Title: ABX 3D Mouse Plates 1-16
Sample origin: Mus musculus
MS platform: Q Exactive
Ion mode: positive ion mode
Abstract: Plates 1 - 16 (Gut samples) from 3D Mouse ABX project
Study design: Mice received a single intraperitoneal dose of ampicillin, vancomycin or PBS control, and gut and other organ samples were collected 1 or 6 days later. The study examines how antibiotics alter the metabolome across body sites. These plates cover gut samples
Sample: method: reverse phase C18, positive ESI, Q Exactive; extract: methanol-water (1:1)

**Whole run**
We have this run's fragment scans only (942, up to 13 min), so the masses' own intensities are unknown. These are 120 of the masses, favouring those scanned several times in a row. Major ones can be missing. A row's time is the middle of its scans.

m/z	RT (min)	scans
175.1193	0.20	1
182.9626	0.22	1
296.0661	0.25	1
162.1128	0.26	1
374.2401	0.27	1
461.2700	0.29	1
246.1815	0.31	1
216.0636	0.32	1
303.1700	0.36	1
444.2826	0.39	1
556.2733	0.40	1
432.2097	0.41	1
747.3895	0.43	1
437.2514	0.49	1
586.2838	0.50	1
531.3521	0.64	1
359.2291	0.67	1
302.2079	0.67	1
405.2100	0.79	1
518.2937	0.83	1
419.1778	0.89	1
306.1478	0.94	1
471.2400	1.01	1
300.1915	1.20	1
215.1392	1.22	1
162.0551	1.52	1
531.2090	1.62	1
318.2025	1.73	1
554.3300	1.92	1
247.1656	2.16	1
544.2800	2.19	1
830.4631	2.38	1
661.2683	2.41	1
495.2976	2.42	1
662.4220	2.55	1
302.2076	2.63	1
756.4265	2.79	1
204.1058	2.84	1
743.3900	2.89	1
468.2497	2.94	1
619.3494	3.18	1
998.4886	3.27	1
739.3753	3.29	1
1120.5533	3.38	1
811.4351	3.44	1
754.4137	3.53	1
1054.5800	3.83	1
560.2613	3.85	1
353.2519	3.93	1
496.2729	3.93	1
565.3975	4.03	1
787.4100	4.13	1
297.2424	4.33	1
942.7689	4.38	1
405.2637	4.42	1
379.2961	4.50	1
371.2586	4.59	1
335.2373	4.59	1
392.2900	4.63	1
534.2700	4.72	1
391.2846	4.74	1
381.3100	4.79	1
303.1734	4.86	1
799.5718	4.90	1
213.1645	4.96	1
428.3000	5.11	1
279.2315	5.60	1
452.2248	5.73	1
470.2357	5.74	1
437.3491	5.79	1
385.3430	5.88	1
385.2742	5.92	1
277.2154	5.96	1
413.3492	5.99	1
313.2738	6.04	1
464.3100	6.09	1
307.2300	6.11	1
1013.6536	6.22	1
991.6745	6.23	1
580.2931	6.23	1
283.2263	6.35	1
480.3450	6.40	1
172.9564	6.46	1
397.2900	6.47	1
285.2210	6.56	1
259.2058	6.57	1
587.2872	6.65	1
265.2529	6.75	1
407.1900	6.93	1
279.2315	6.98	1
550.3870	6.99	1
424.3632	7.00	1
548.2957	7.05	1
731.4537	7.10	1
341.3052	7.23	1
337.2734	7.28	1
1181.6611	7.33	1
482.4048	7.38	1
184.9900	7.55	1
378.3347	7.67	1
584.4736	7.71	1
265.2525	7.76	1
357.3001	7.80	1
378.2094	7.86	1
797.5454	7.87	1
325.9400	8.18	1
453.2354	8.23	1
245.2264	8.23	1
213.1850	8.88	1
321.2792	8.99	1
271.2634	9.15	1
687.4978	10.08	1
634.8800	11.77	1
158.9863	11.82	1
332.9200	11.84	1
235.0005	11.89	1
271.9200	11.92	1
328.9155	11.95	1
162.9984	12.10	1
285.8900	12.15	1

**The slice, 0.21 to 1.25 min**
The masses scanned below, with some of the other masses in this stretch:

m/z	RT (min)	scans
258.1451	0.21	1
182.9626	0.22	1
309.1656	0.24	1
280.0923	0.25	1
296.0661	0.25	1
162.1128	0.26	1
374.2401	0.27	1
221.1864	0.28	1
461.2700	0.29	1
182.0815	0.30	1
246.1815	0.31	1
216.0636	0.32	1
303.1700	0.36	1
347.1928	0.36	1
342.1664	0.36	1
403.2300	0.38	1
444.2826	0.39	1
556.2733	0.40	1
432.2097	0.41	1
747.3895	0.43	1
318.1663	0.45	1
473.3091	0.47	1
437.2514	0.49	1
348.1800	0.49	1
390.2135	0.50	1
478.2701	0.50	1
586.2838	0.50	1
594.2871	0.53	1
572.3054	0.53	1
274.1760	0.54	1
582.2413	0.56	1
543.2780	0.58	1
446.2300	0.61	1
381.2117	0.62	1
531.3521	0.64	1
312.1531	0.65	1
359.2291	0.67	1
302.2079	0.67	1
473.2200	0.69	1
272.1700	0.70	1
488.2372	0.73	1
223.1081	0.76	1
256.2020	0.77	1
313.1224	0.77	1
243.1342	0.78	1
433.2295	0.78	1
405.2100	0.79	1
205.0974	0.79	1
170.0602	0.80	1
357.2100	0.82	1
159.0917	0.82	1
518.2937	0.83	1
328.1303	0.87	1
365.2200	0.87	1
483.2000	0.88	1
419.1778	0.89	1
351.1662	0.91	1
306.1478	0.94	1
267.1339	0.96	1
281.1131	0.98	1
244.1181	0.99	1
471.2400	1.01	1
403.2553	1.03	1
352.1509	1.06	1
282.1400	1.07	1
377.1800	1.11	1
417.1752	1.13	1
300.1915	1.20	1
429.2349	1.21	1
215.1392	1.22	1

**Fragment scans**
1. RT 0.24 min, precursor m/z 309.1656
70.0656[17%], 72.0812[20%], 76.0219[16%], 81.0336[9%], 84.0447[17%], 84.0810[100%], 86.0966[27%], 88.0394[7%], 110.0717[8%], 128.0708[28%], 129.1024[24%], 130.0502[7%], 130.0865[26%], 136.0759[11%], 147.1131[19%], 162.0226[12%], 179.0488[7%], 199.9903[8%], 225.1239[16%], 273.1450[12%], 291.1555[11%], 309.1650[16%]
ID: Ion C12H25N2O7+, likely [M+H]+ of C12H24N2O7; structure open. Confidence 0.94.
Possible structures for C12H24N2O7 [M+H]+ (probability): fructosyl-lysine, NC(CCCCNCC(=O)C(O)C(O)C(O)CO)C(=O)O: 0.23; NCCCCC(NCC(=O)C(O)C(O)C(O)CO)C(=O)O: 0.11; NCCCCC(NCC1(O)OC(CO)C(O)C1O)C(=O)O: 0.04; NCCCCC(NCC1(O)OCC(O)C(O)C1O)C(=O)O: 0.04; other: 0.58
Annotated peaks: 309.1650 = C12H25N2O7+ (precursor); 291.1555 = C12H23N2O6+ (H2O lost); 273.1450 = C12H21N2O5+ (2 H2O lost); 225.1239 = C11H17N2O3+; 147.1131 = C6H15N2O2+ (C6H10O5 lost); 136.0759 = C8H10NO+; 130.0865 = C6H12NO2+ (C6H13NO5 lost); 130.0502 = C5H8NO3+ (C7H17NO4 lost); 129.1024 = C6H13N2O+ (C6H12O6 lost); 128.0708 = C6H10NO2+ (C6H15NO5 lost); 88.0394 = C3H6NO2+; 86.0966 = C5H12N+; 84.0810 = C5H10N+; 84.0447 = C4H6NO+; 81.0336 = C5H5O+; 72.0812 = C4H10N+; 70.0656 = C4H8N+

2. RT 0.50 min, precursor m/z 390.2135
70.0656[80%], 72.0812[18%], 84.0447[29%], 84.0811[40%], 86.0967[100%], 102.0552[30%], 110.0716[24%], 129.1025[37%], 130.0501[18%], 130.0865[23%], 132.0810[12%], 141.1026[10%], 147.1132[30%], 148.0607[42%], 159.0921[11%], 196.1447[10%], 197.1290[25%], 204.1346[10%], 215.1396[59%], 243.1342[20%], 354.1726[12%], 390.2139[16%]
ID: Low-mass fragments fit 159.0921 C10H11N2+, 147.1132 C6H15N2O2+, 141.1026 C7H13N2O+, 132.0810 C9H10N+, 130.0865 C6H12NO2+, 130.0501 C5H8NO3+, 129.1025 C6H13N2O+, 110.0716 C5H8N3+, 102.0552 C4H8NO2+, 86.0967 C5H12N+, 84.0811 C5H10N+, 84.0447 C4H6NO+, 72.0812 C4H10N+, 70.0656 C4H8N+. Ranked ion formulas (unconfirmed): C19H28N5O4+ 0.23.

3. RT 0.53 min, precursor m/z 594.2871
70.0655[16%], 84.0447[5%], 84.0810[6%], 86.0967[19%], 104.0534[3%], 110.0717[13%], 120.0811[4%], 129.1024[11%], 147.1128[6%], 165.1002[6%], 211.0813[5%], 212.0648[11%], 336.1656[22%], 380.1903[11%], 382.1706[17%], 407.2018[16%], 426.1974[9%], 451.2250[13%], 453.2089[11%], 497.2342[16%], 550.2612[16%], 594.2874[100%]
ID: Ion C24H41N7NaO9+, likely [M+Na]+ of C24H41N7O9; structure open. Confidence 0.91.
Annotated peaks: 594.2874 = C24H41N7NaO9+ (precursor); 165.1002 = C7H14N2NaO+; 147.1128 = C6H15N2O2+; 129.1024 = C6H13N2O+; 120.0811 = C8H10N+; 110.0717 = C5H8N3+; 86.0967 = C5H12N+; 84.0810 = C5H10N+; 84.0447 = C4H6NO+; 70.0655 = C4H8N+

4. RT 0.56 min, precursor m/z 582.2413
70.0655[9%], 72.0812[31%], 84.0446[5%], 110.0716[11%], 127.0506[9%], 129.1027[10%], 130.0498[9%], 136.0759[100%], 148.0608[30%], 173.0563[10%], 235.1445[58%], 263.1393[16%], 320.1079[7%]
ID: Ion C25H36N5O11+, likely [M+H]+ of C25H35N5O11; structure open. Confidence 0.97.
Possible structures for C25H35N5O11 [M+H]+ (probability): CC(C)C(NC(=O)C(N)Cc1ccc(O)cc1)C(=O)NCC(=O)NC(CC(=O)O)C(=O)NC(CCC(=O)O)C(=O)O (in silico): 0.22; other: 0.78
Annotated peaks: 263.1393 = C14H19N2O3+; 235.1445 = C13H19N2O2+; 173.0563 = C6H9N2O4+; 148.0608 = C5H10NO4+; 136.0759 = C8H10NO+; 130.0498 = C5H8NO3+; 129.1027 = C6H13N2O+; 127.0506 = C5H7N2O2+; 110.0716 = C5H8N3+; 84.0446 = C4H6NO+; 72.0812 = C4H10N+; 70.0655 = C4H8N+

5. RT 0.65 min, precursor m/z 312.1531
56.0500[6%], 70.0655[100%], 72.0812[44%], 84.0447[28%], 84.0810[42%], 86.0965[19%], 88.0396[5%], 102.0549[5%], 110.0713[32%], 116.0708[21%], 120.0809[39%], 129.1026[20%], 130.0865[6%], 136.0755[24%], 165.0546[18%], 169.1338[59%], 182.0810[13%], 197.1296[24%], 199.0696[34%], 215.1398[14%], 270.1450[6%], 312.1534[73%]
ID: Ion C12H23N3NaO5+, likely [M+Na]+ of C12H23N3O5; structure open. Another ion of the same compound would help confirm this. Confidence 0.92.
Annotated peaks: 312.1534 = C12H23N3NaO5+ (precursor); 270.1450 = C12H20N3O4+; 215.1398 = C10H19N2O3+ (C2H4NNaO2 lost); 199.0696 = C6H12N2NaO4+ (C6H11NO lost); 197.1296 = C10H17N2O2+ (C2H6NNaO3 lost); 182.0810 = C9H12NO3+; 169.1338 = C9H17N2O+ (C3H6NNaO4 lost); 165.0546 = C9H9O3+; 136.0755 = C8H10NO+; 130.0865 = C6H12NO2+ (C6H11N2NaO3 lost); 129.1026 = C6H13N2O+ (C6H10NNaO4 lost); 120.0809 = C8H10N+; 116.0708 = C5H10NO2+ (C7H13N2NaO3 lost); 110.0713 = C5H8N3+; 102.0549 = C4H8NO2+; 88.0396 = C3H6NO2+; 86.0965 = C5H12N+; 84.0810 = C5H10N+; 84.0447 = C4H6NO+; 72.0812 = C4H10N+; 70.0655 = C4H8N+; 56.0500 = C3H6N+

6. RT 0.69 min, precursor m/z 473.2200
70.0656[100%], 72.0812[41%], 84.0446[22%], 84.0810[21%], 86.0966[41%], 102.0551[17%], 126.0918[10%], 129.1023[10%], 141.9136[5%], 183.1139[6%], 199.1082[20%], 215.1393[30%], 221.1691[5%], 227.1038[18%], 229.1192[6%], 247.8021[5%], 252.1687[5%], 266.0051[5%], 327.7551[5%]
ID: Low-mass fragments fit 126.0918 C7H12NO+, 102.0551 C4H8NO2+, 86.0966 C5H12N+, 84.0810 C5H10N+, 84.0446 C4H6NO+, 72.0812 C4H10N+, 70.0656 C4H8N+.

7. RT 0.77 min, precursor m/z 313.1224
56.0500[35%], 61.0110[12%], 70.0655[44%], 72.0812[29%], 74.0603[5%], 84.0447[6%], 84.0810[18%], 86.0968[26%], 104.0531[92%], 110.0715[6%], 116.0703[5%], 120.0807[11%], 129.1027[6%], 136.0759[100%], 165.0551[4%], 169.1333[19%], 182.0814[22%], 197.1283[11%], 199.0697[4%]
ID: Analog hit: H-Met-Phe-OH | CSCCC(N)C(=O)NC(Cc1ccccc1)C(=O)O | [M+H]+ | delta +15.9949 | +O. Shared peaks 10, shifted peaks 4. So [M+H]+ of C14H20N2O4S. Treat the relationship as a lead only.
Annotated peaks: 182.0814 = C9H12NO3+ (C5H9NOS lost); 136.0759 = C8H10NO+ (C6H11NO3S lost); 120.0807 = C8H10N+ (C6H11NO4S lost); 116.0703 = C5H10NO2+ (C9H11NO2S lost); 104.0531 = C4H10NS+; 86.0968 = C5H12N+; 84.0810 = C5H10N+; 84.0447 = C4H6NO+; 74.0603 = C3H8NO+; 72.0812 = C4H10N+; 70.0655 = C4H8N+; 61.0110 = C2H5S+; 56.0500 = C3H6N+

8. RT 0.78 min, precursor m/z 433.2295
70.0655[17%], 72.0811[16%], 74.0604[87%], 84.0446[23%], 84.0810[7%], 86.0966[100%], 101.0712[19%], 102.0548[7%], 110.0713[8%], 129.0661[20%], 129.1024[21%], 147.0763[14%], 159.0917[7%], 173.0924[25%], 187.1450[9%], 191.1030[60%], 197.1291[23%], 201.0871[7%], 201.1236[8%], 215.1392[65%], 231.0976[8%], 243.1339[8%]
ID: Ion C18H33N4O8+, likely [M+H]+ of C18H32N4O8; structure open. Confidence 0.98. Likely class: Polypeptides.
Annotated peaks: 243.1339 = C11H19N2O4+ (C7H14N2O4 lost); 231.0976 = C9H15N2O5+; 215.1392 = C10H19N2O3+; 201.1236 = C9H17N2O3+; 201.0871 = C8H13N2O4+; 197.1291 = C10H17N2O2+; 191.1030 = C7H15N2O4+; 187.1450 = C9H19N2O2+; 173.0924 = C7H13N2O3+; 159.0917 = C10H11N2+; 147.0763 = C5H11N2O3+; 129.1024 = C6H13N2O+; 129.0661 = C5H9N2O2+; 110.0713 = C5H8N3+; 102.0548 = C4H8NO2+; 101.0712 = C4H9N2O+; 86.0966 = C5H12N+; 84.0810 = C5H10N+; 84.0446 = C4H6NO+; 74.0604 = C3H8NO+; 72.0811 = C4H10N+; 70.0655 = C4H8N+

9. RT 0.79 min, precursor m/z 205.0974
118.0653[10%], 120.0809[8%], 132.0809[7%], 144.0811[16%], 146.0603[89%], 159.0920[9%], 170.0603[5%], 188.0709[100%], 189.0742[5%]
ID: C11H12N2O2, seen as [M+H]+. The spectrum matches Tryptophan, NC(Cc1c[nH]c2ccccc12)C(=O)O (MSI level 2). The isomer O=C(O)CNCc1c[nH]c2ccccc12 fits about as well.
Annotated peaks: 188.0709 = C11H10NO2+ (NH3 lost); 170.0603 = C11H8NO+ (H2O + NH3 lost); 159.0920 = C10H11N2+ (CH2O2 lost); 146.0603 = C9H8NO+ (C2H5NO lost); 144.0811 = C10H10N+ (CH3NO2 lost); 132.0809 = C9H10N+ (C2H3NO2 lost); 118.0653 = C8H8N+ (C3H5NO2 lost)

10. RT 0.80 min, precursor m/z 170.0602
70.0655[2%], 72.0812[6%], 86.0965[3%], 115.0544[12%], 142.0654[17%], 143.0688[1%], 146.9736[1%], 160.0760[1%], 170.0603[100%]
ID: Ion formula C11H8NO+; adduct and structure open. Confidence 1.00.
Annotated peaks: 170.0603 = C11H8NO+ (precursor); 142.0654 = C10H8N+ (CO lost); 115.0544 = C9H7+ (C2HNO lost)

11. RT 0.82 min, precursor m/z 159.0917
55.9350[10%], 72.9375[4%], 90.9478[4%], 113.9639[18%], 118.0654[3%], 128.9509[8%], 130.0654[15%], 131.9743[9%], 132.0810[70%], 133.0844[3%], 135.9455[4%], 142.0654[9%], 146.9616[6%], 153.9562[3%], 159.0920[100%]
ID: Ion formula C10H11N2+; adduct and structure open. Confidence 0.96.
Annotated peaks: 159.0920 = C10H11N2+ (precursor); 142.0654 = C10H8N+ (NH3 lost); 132.0810 = C9H10N+ (HCN lost); 130.0654 = C9H8N+ (CH3N lost); 118.0654 = C8H8N+ (C2H3N lost)

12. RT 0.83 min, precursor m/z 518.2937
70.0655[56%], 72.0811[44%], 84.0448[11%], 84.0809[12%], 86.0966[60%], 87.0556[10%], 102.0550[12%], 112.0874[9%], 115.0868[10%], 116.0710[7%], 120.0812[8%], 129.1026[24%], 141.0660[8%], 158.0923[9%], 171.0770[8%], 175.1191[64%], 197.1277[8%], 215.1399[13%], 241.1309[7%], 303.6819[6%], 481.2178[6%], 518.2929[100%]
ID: Ion C21H40N7O8+, likely [M+H]+ of C21H39N7O8; structure open. Confidence 0.94.
Possible structures for C21H39N7O8 [M+H]+ (probability): CC(C)CC(N)C(=O)NC(C(=O)NC(CCC(=O)O)C(=O)NC(CCCNC(=N)N)C(=O)O)C(C)O (in silico): 0.12; CCC(C)C(N)C(=O)NC(C(=O)NC(CCC(=O)O)C(=O)NC(CCCNC(=N)N)C(=O)O)C(C)O (in silico): 0.03; other: 0.85
Annotated peaks: 518.2929 = C21H40N7O8+ (precursor); 241.1309 = C10H17N4O3+; 215.1399 = C10H19N2O3+; 197.1277 = C8H15N5O+•; 175.1191 = C6H15N4O2+; 171.0770 = C7H11N2O3+; 158.0923 = C6H12N3O2+; 141.0660 = C6H9N2O2+; 129.1026 = C6H13N2O+; 120.0812 = C8H10N+; 116.0710 = C5H10NO2+; 115.0868 = C5H11N2O+; 112.0874 = C5H10N3+; 102.0550 = C4H8NO2+; 87.0556 = C3H7N2O+; 86.0966 = C5H12N+; 84.0809 = C5H10N+; 84.0448 = C4H6NO+; 72.0811 = C4H10N+; 70.0655 = C4H8N+

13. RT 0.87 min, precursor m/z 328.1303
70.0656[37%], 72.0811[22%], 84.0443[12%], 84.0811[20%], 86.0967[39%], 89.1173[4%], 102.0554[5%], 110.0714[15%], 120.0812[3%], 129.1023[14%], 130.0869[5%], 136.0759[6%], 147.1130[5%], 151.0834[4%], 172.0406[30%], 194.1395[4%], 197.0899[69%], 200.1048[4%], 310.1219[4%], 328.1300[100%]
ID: Ion C12H23N3NaO4S+, likely [M+Na]+ of C12H23N3O4S; structure open. Confidence 0.95.
Annotated peaks: 328.1300 = C12H23N3NaO4S+ (precursor); 197.0899 = C7H14N2NaO3+ (C5H9NOS lost); 194.1395 = C8H20NO4+ (C4H3N2NaS lost); 172.0406 = C5H11NNaO2S+ (C7H12N2O2 lost); 147.1130 = C6H15N2O2+ (C6H8NNaO2S lost); 136.0759 = C8H10NO+; 130.0869 = C6H12NO2+ (C6H11N2NaO2S lost); 129.1023 = C6H13N2O+ (C6H10NNaO3S lost); 120.0812 = C8H10N+; 110.0714 = C5H8N3+; 102.0554 = C4H8NO2+; 86.0967 = C5H12N+; 84.0811 = C5H10N+; 84.0443 = C4H6NO+; 72.0811 = C4H10N+; 70.0656 = C4H8N+

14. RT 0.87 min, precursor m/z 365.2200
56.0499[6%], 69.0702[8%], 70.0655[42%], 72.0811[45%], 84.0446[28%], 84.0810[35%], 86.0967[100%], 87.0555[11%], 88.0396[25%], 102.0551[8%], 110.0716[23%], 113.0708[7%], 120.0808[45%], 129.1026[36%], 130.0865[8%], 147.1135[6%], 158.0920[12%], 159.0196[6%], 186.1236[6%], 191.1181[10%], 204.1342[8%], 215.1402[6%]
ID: Low-mass fragments fit 158.0920 C6H12N3O2+, 130.0865 C6H12NO2+, 129.1026 C6H13N2O+, 120.0808 C8H10N+, 113.0708 C5H9N2O+, 102.0551 C4H8NO2+, 88.0396 C3H6NO2+, 87.0555 C3H7N2O+, 86.0967 C5H12N+, 84.0810 C5H10N+, 84.0446 C4H6NO+, 72.0811 C4H10N+, 70.0655 C4H8N+, 69.0702 C5H9+, 56.0499 C3H6N+.

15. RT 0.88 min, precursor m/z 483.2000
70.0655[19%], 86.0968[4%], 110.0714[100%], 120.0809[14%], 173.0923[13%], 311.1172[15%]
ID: Ion C20H31N6O6S+, likely [M+H]+ of C20H30N6O6S; structure open. Confidence 0.98. Likely class: Carboxylic acids and derivatives.
Possible structures for C20H30N6O6S [M+H]+ (probability): CSCCC(NC(C)=O)C(=O)NC(Cc1cnc[nH]1)C(=O)N1CCCC1C(=O)NCC(=O)O (in silico): 0.23; other: 0.77
Annotated peaks: 311.1172 = C13H19N4O3S+ (C7H12N2O3 lost); 173.0923 = C7H13N2O3+; 120.0809 = C8H10N+; 110.0714 = C5H8N3+; 86.0968 = C5H12N+; 70.0655 = C4H8N+

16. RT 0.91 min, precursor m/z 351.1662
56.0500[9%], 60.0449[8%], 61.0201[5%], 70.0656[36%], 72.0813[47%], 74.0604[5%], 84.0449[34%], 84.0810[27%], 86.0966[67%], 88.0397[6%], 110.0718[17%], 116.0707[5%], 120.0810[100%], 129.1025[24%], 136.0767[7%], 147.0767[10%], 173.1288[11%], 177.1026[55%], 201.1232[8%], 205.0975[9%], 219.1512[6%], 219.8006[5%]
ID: Ion C16H23N4O5+, likely [M+H]+ of C16H22N4O5; structure open. Confidence 0.97.
Possible structures for C16H22N4O5 [M+H]+ (probability): Gly-Phe-Gln, NCC(=O)NC(Cc1ccccc1)C(=O)NC(CCC(N)=O)C(=O)O: 0.47; other: 0.53
Annotated peaks: 205.0975 = C11H13N2O2+ (C5H10N2O3 lost); 201.1232 = C9H17N2O3+ (C7H6N2O2 lost); 177.1026 = C10H13N2O+ (C6H10N2O4 lost); 173.1288 = C8H17N2O2+ (C8H6N2O3 lost); 147.0767 = C5H11N2O3+; 136.0767 = C8H10NO+; 129.1025 = C6H13N2O+; 120.0810 = C8H10N+; 116.0707 = C5H10NO2+; 110.0718 = C5H8N3+; 88.0397 = C3H6NO2+; 86.0966 = C5H12N+; 84.0810 = C5H10N+; 84.0449 = C4H6NO+; 74.0604 = C3H8NO+; 72.0813 = C4H10N+; 70.0656 = C4H8N+; 60.0449 = C2H6NO+; 56.0500 = C3H6N+

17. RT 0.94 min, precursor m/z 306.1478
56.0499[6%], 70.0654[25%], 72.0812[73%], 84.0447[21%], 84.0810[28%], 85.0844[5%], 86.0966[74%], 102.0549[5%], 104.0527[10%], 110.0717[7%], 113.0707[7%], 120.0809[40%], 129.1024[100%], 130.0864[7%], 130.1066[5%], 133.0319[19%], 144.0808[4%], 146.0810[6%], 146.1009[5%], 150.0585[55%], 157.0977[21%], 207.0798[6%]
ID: Elutes with scan 13, and together they fit one molecule, C12H23N3O4S, as [M+Na]+ there and [M+H]+ here. So this ion is probably C12H24N3O4S+.
Possible structures for C12H23N3O4S [M+H]+ (probability): Val-Gly-Met, CSCCC(NC(=O)CNC(=O)C(N)C(C)C)C(=O)O: 0.23; Gly-Val-Met, CSCCC(NC(=O)C(NC(=O)CN)C(C)C)C(=O)O: 0.10; other: 0.67
Annotated peaks: 207.0798 = C7H15N2O3S+ (C5H9NO lost); 157.0977 = C7H13N2O2+ (C5H11NO2S lost); 150.0585 = C5H12NO2S+ (C7H12N2O2 lost); 146.1009 = C7H16NS+ (C5H8N2O4 lost); 146.0810 = C6H12NO3+ (C6H12N2OS lost); 144.0808 = C10H10N+; 133.0319 = C5H9O2S+ (C7H15N3O2 lost); 130.0864 = C6H12NO2+ (C6H12N2O2S lost); 129.1024 = C6H13N2O+ (C6H11NO3S lost); 120.0809 = C8H10N+; 113.0707 = C5H9N2O+ (C7H15NO3S lost); 110.0717 = C5H8N3+ (C7H16O4S lost); 104.0527 = C4H10NS+; 102.0549 = C4H8NO2+; 86.0966 = C5H12N+; 84.0810 = C5H10N+; 84.0447 = C4H6NO+; 72.0812 = C4H10N+; 70.0654 = C4H8N+; 56.0499 = C3H6N+

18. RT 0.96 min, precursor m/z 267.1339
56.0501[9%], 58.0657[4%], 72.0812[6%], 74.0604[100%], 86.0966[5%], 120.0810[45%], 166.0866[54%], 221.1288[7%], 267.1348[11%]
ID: [M+H]+, C13H18N2O4, CC(O)C(N)C(=O)NC(Cc1ccccc1)C(=O)O, H-Thr-Phe-OH [level 2].
Annotated peaks: 267.1348 = C13H19N2O4+ (precursor); 221.1288 = C12H17N2O2+ (CH2O2 lost); 166.0866 = C9H12NO2+ (*NC(Cc1ccccc1)C(=O)O); 120.0810 = C8H10N+ phenylalanine immonium; 86.0966 = C5H12N+ (C8H7NO4 lost); 74.0604 = C3H8NO+ (C10H11NO3 lost); 72.0812 = C4H10N+ (C9H9NO4 lost); 58.0657 = C3H8N+; 56.0501 = C3H6N+

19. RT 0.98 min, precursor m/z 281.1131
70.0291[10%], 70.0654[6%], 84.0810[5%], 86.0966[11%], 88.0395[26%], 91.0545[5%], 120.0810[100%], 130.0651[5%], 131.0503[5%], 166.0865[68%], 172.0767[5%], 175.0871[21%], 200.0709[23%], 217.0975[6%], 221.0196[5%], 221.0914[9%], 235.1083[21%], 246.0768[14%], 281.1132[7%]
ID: [M+H]+, C13H16N2O5, O=C(O)CC(N)C(O)=NC(Cc1ccccc1)C(=O)O, Asp-Phe [level 2].
Annotated peaks: 281.1132 = C13H17N2O5+ (precursor); 246.0768 = C13H12NO4+ (H2O + NH3 lost); 235.1083 = C12H15N2O3+ (CH2O2 lost); 221.0914 = C11H13N2O3+ (*C(N)C(O)=NC(Cc1ccccc1)C(=O)O); 217.0975 = C12H13N2O2+ (CH2O2 + H2O lost); 200.0709 = C12H10NO2+; 175.0871 = C10H11N2O+ (C3H6O4 lost); 172.0767 = C11H10NO+ (C2H7NO4 lost); 166.0865 = C9H12NO2+ (C4H5NO3 lost); 131.0503 = C9H7O+ (C4H10N2O4 lost); 130.0651 = C9H8N+ (C4H9NO5 lost); 120.0810 = C8H10N+ phenylalanine immonium; 91.0545 = C7H7+ benzyl/tropylium; 88.0395 = C3H6NO2+ (C10H11NO3 lost); 70.0291 = C3H4NO+

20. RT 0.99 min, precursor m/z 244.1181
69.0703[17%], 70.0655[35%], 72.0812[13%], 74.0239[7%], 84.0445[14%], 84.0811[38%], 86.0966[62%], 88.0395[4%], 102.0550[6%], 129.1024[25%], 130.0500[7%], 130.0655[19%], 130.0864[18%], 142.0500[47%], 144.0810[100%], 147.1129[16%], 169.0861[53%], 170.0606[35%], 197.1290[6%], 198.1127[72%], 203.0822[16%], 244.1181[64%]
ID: Ion C11H18NO5+, likely [M+H]+ of C11H17NO5; structure open. Confidence 0.74.
Annotated peaks: 244.1181 = C11H18NO5+ (precursor); 198.1127 = C10H16NO3+ (CH2O2 lost); 169.0861 = C9H13O3+ (C2H5NO2 lost); 144.0810 = C10H10N+; 142.0500 = C6H8NO3+ (C5H10O2 lost); 130.0864 = C6H12NO2+ (C5H6O3 lost); 130.0655 = C9H8N+; 130.0500 = C5H8NO3+ (C6H10O2 lost); 102.0550 = C4H8NO2+ (C7H10O3 lost); 88.0395 = C3H6NO2+ (C8H12O3 lost); 86.0966 = C5H12N+ (C6H6O5 lost); 84.0811 = C5H10N+ (C6H8O5 lost); 84.0445 = C4H6NO+ (C7H12O4 lost); 74.0239 = C2H4NO2+ (C9H14O3 lost); 72.0812 = C4H10N+ (C7H8O5 lost); 70.0655 = C4H8N+ (C7H10O5 lost); 69.0703 = C5H9+ (C6H9NO5 lost)

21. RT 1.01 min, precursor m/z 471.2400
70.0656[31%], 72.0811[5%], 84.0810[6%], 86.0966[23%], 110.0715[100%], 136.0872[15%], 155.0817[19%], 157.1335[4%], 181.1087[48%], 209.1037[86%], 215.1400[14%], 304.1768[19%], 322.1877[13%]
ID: Ion C20H35N6O5S+, likely [M+H]+ of C20H34N6O5S; structure open. Confidence 0.98.
Possible structures for C20H34N6O5S [M+H]+ (probability): CSCCC(NC(=O)C(CC(C)C)NC(=O)C(C)NC(=O)C(N)Cc1cnc[nH]1)C(=O)O (in silico): 0.10; CCC(C)C(NC(=O)C(C)NC(=O)C(N)Cc1cnc[nH]1)C(=O)NC(CCSC)C(=O)O (in silico): 0.05; other: 0.85
Annotated peaks: 322.1877 = C15H24N5O3+ (C5H11NO2S lost); 304.1768 = C15H22N5O2+ (C5H13NO3S lost); 215.1400 = C10H19N2O3+; 209.1037 = C9H13N4O2+; 181.1087 = C8H13N4O+; 157.1335 = C8H17N2O+; 155.0817 = C7H11N2O2+; 136.0872 = C7H10N3+; 110.0715 = C5H8N3+; 86.0966 = C5H12N+; 84.0810 = C5H10N+; 72.0811 = C4H10N+; 70.0656 = C4H8N+

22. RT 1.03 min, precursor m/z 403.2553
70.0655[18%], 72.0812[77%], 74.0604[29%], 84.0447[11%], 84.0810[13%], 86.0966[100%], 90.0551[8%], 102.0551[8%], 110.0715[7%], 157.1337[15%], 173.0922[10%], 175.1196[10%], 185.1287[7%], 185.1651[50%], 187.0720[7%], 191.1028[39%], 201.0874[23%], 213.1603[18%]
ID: Ion C18H35N4O6+, likely [M+H]+ of C18H34N4O6; structure open. Confidence 0.99. Likely class: Polypeptides.
Annotated peaks: 213.1603 = C11H21N2O2+ (C7H14N2O4 lost); 201.0874 = C8H13N2O4+; 191.1028 = C7H15N2O4+; 187.0720 = C7H11N2O4+; 185.1651 = C10H21N2O+; 185.1287 = C9H17N2O2+; 175.1196 = C6H15N4O2+; 173.0922 = C7H13N2O3+; 157.1337 = C8H17N2O+; 110.0715 = C5H8N3+; 102.0551 = C4H8NO2+; 90.0551 = C3H8NO2+; 86.0966 = C5H12N+; 84.0810 = C5H10N+; 84.0447 = C4H6NO+; 74.0604 = C3H8NO+; 72.0812 = C4H10N+; 70.0655 = C4H8N+

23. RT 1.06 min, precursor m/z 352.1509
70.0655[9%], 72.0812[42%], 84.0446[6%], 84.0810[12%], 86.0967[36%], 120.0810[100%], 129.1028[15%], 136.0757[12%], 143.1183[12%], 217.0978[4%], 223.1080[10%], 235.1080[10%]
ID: Ion C16H22N3O6+, likely [M+H]+ of C16H21N3O6; structure open. Confidence 0.90.
Annotated peaks: 235.1080 = C12H15N2O3+ (C4H7NO3 lost); 223.1080 = C11H15N2O3+ (C5H7NO3 lost); 217.0978 = C12H13N2O2+ (C4H9NO4 lost); 143.1183 = C7H15N2O+; 136.0757 = C8H10NO+; 129.1028 = C6H13N2O+; 120.0810 = C8H10N+; 86.0967 = C5H12N+; 84.0810 = C5H10N+; 84.0446 = C4H6NO+; 72.0812 = C4H10N+; 70.0655 = C4H8N+

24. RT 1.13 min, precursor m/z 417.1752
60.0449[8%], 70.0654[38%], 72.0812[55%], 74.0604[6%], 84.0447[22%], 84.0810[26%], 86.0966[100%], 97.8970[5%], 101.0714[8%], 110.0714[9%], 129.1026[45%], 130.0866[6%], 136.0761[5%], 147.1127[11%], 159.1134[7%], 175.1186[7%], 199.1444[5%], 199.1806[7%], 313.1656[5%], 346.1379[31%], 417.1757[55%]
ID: Ion C18H26N4NaO6+, likely [M+Na]+ of C18H26N4O6; structure open. Confidence 0.90.
Annotated peaks: 417.1757 = C18H26N4NaO6+ (precursor); 346.1379 = C15H21N3NaO5+ (C3H5NO lost); 199.1806 = C11H23N2O+; 199.1444 = C10H19N2O2+; 175.1186 = C6H15N4O2+; 159.1134 = C7H15N2O2+; 147.1127 = C6H15N2O2+; 136.0761 = C8H10NO+; 130.0866 = C6H12NO2+; 129.1026 = C6H13N2O+; 110.0714 = C5H8N3+; 101.0714 = C4H9N2O+; 86.0966 = C5H12N+; 84.0810 = C5H10N+; 84.0447 = C4H6NO+; 74.0604 = C3H8NO+; 72.0812 = C4H10N+; 70.0654 = C4H8N+; 60.0449 = C2H6NO+

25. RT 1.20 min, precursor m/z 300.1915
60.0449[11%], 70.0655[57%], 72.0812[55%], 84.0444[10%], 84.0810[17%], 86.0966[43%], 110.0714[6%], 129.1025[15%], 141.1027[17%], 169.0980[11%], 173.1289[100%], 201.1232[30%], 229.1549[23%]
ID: Ion formula C14H26N3O4+; adduct and structure open. Another ion of the same compound would help confirm this. Confidence 0.95.
Annotated peaks: 229.1549 = C11H21N2O3+ (C3H5NO lost); 201.1232 = C9H17N2O3+ (C5H9NO lost); 173.1289 = C8H17N2O2+ (C6H9NO2 lost); 169.0980 = C8H13N2O2+ (C6H13NO2 lost); 141.1027 = C7H13N2O+ (C7H13NO3 lost); 129.1025 = C6H13N2O+ (C8H13NO3 lost); 110.0714 = C5H8N3+ (C9H18O4 lost); 86.0966 = C5H12N+; 84.0810 = C5H10N+; 84.0444 = C4H6NO+; 72.0812 = C4H10N+; 70.0655 = C4H8N+; 60.0449 = C2H6NO+

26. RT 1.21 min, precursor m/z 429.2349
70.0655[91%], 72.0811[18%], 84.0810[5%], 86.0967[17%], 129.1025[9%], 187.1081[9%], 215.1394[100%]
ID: Ion C19H33N4O7+, likely [M+H]+ of C19H32N4O7; structure open. Confidence 0.99.
Possible structures for C19H32N4O7 [M+H]+ (probability): CC(C)C(N)C(=O)NC(CC(=O)O)C(=O)N1CCCC1C(=O)NC(C(=O)O)C(C)C (in silico): 0.22; other: 0.78
Annotated peaks: 215.1394 = C10H19N2O3+; 187.1081 = C8H15N2O3+; 129.1025 = C6H13N2O+; 86.0967 = C5H12N+; 84.0810 = C5H10N+; 72.0811 = C4H10N+; 70.0655 = C4H8N+

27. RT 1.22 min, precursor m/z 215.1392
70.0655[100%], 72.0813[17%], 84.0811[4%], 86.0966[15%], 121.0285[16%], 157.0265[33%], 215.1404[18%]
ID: Ion C10H19N2O3+, likely [M+H]+ of C10H18N2O3; structure open. Confidence 0.96.
Possible structures for C10H18N2O3 [M+H]+ (probability): H-Pro-Val-OH, CC(C)C(NC(=O)C1CCCN1)C(=O)O: 0.49; other: 0.51
Annotated peaks: 215.1404 = C10H19N2O3+ (precursor); 86.0966 = C5H12N+ (C5H7NO3 lost); 84.0811 = C5H10N+ (C5H9NO3 lost); 72.0813 = C4H10N+ (C6H9NO3 lost); 70.0655 = C4H8N+ (C6H11NO3 lost)

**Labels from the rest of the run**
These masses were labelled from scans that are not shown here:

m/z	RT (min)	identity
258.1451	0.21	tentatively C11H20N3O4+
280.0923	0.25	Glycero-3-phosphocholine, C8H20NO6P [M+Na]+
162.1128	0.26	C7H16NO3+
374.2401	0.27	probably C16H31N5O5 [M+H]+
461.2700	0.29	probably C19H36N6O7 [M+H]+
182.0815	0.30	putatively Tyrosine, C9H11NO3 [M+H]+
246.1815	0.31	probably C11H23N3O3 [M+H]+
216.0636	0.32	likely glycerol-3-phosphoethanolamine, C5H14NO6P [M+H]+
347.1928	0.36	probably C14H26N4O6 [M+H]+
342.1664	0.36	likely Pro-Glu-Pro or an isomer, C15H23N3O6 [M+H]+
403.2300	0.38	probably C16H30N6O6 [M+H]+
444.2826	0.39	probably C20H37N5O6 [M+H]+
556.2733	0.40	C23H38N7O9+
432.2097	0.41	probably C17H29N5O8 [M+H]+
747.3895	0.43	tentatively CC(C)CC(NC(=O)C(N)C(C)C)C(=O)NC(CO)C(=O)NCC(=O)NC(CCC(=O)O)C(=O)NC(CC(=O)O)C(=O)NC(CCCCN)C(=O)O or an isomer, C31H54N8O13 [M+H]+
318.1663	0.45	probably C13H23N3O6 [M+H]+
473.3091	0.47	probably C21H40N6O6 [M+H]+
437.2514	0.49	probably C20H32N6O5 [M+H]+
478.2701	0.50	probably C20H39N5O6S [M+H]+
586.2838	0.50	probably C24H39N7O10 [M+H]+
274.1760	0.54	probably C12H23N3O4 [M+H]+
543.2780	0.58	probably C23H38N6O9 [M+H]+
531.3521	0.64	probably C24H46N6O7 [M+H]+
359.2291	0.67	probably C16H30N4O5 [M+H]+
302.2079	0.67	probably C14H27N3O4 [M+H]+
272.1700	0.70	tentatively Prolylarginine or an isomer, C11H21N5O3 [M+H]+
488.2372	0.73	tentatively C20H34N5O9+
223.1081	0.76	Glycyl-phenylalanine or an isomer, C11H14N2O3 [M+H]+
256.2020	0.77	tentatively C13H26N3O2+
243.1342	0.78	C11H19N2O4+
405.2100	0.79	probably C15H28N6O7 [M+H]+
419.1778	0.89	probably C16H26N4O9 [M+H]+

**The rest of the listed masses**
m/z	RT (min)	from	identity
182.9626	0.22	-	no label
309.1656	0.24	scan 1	probably C12H24N2O7 [M+H]+
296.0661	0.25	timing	probably [M+K]+ of the molecule that gives 280.0923 (Glycero-3-phosphocholine)
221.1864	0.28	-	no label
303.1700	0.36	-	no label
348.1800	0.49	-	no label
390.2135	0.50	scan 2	no label
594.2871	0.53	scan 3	probably C24H41N7O9 [M+Na]+
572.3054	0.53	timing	probably [M+H]+ of the molecule that gives 594.2871 (C24H41N7O9)
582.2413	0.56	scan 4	probably C25H35N5O11 [M+H]+
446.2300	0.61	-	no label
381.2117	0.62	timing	probably [M+Na]+ of the molecule that gives 359.2291 (C16H30N4O5)
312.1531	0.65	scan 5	probably C12H23N3O5 [M+Na]+
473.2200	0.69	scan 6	no label
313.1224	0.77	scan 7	probably C14H20N2O4S [M+H]+
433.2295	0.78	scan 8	probably C18H32N4O8 [M+H]+
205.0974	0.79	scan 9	putatively Tryptophan or an isomer, C11H12N2O2 [M+H]+
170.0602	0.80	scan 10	C11H8NO+
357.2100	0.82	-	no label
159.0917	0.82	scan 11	C10H11N2+
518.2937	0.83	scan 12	probably C21H39N7O8 [M+H]+
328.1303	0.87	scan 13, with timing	probably [M+Na]+ of the molecule that gives 306.1478 (C12H23N3O4S)
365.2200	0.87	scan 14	no label
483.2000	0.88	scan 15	probably C20H30N6O6S [M+H]+
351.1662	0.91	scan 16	probably C16H22N4O5 [M+H]+
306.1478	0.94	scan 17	probably C12H23N3O4S [M+H]+
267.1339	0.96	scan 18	putatively H-Thr-Phe-OH, C13H18N2O4 [M+H]+
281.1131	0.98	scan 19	putatively Asp-Phe, C13H16N2O5 [M+H]+
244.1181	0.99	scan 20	probably C11H17NO5 [M+H]+
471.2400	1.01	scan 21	probably C20H34N6O5S [M+H]+
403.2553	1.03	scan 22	probably C18H34N4O6 [M+H]+
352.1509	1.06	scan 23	probably C16H21N3O6 [M+H]+
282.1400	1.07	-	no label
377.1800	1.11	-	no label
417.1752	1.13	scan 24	probably C18H26N4O6 [M+Na]+
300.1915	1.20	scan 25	probably C14H26N3O4+
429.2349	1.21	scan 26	probably C19H32N4O7 [M+H]+
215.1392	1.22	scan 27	probably C10H18N2O3 [M+H]+

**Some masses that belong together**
- At 0.25 min, 2 masses probably come from one molecule, Glycero-3-phosphocholine (C8H20NO6P): 280.0923 [M+Na]+ and 296.0661 [M+K]+.
- At 0.53 min, 2 masses probably come from one molecule, C24H41N7O9: 594.2871 [M+Na]+ and 572.3054 [M+H]+.
- At 0.67 min, 2 masses probably come from one molecule, C16H30N4O5: 359.2291 [M+H]+ and 381.2117 [M+Na]+.
- At 0.94 min, 2 masses probably come from one molecule, C12H23N3O4S: 306.1478 [M+H]+ and 328.1303 [M+Na]+.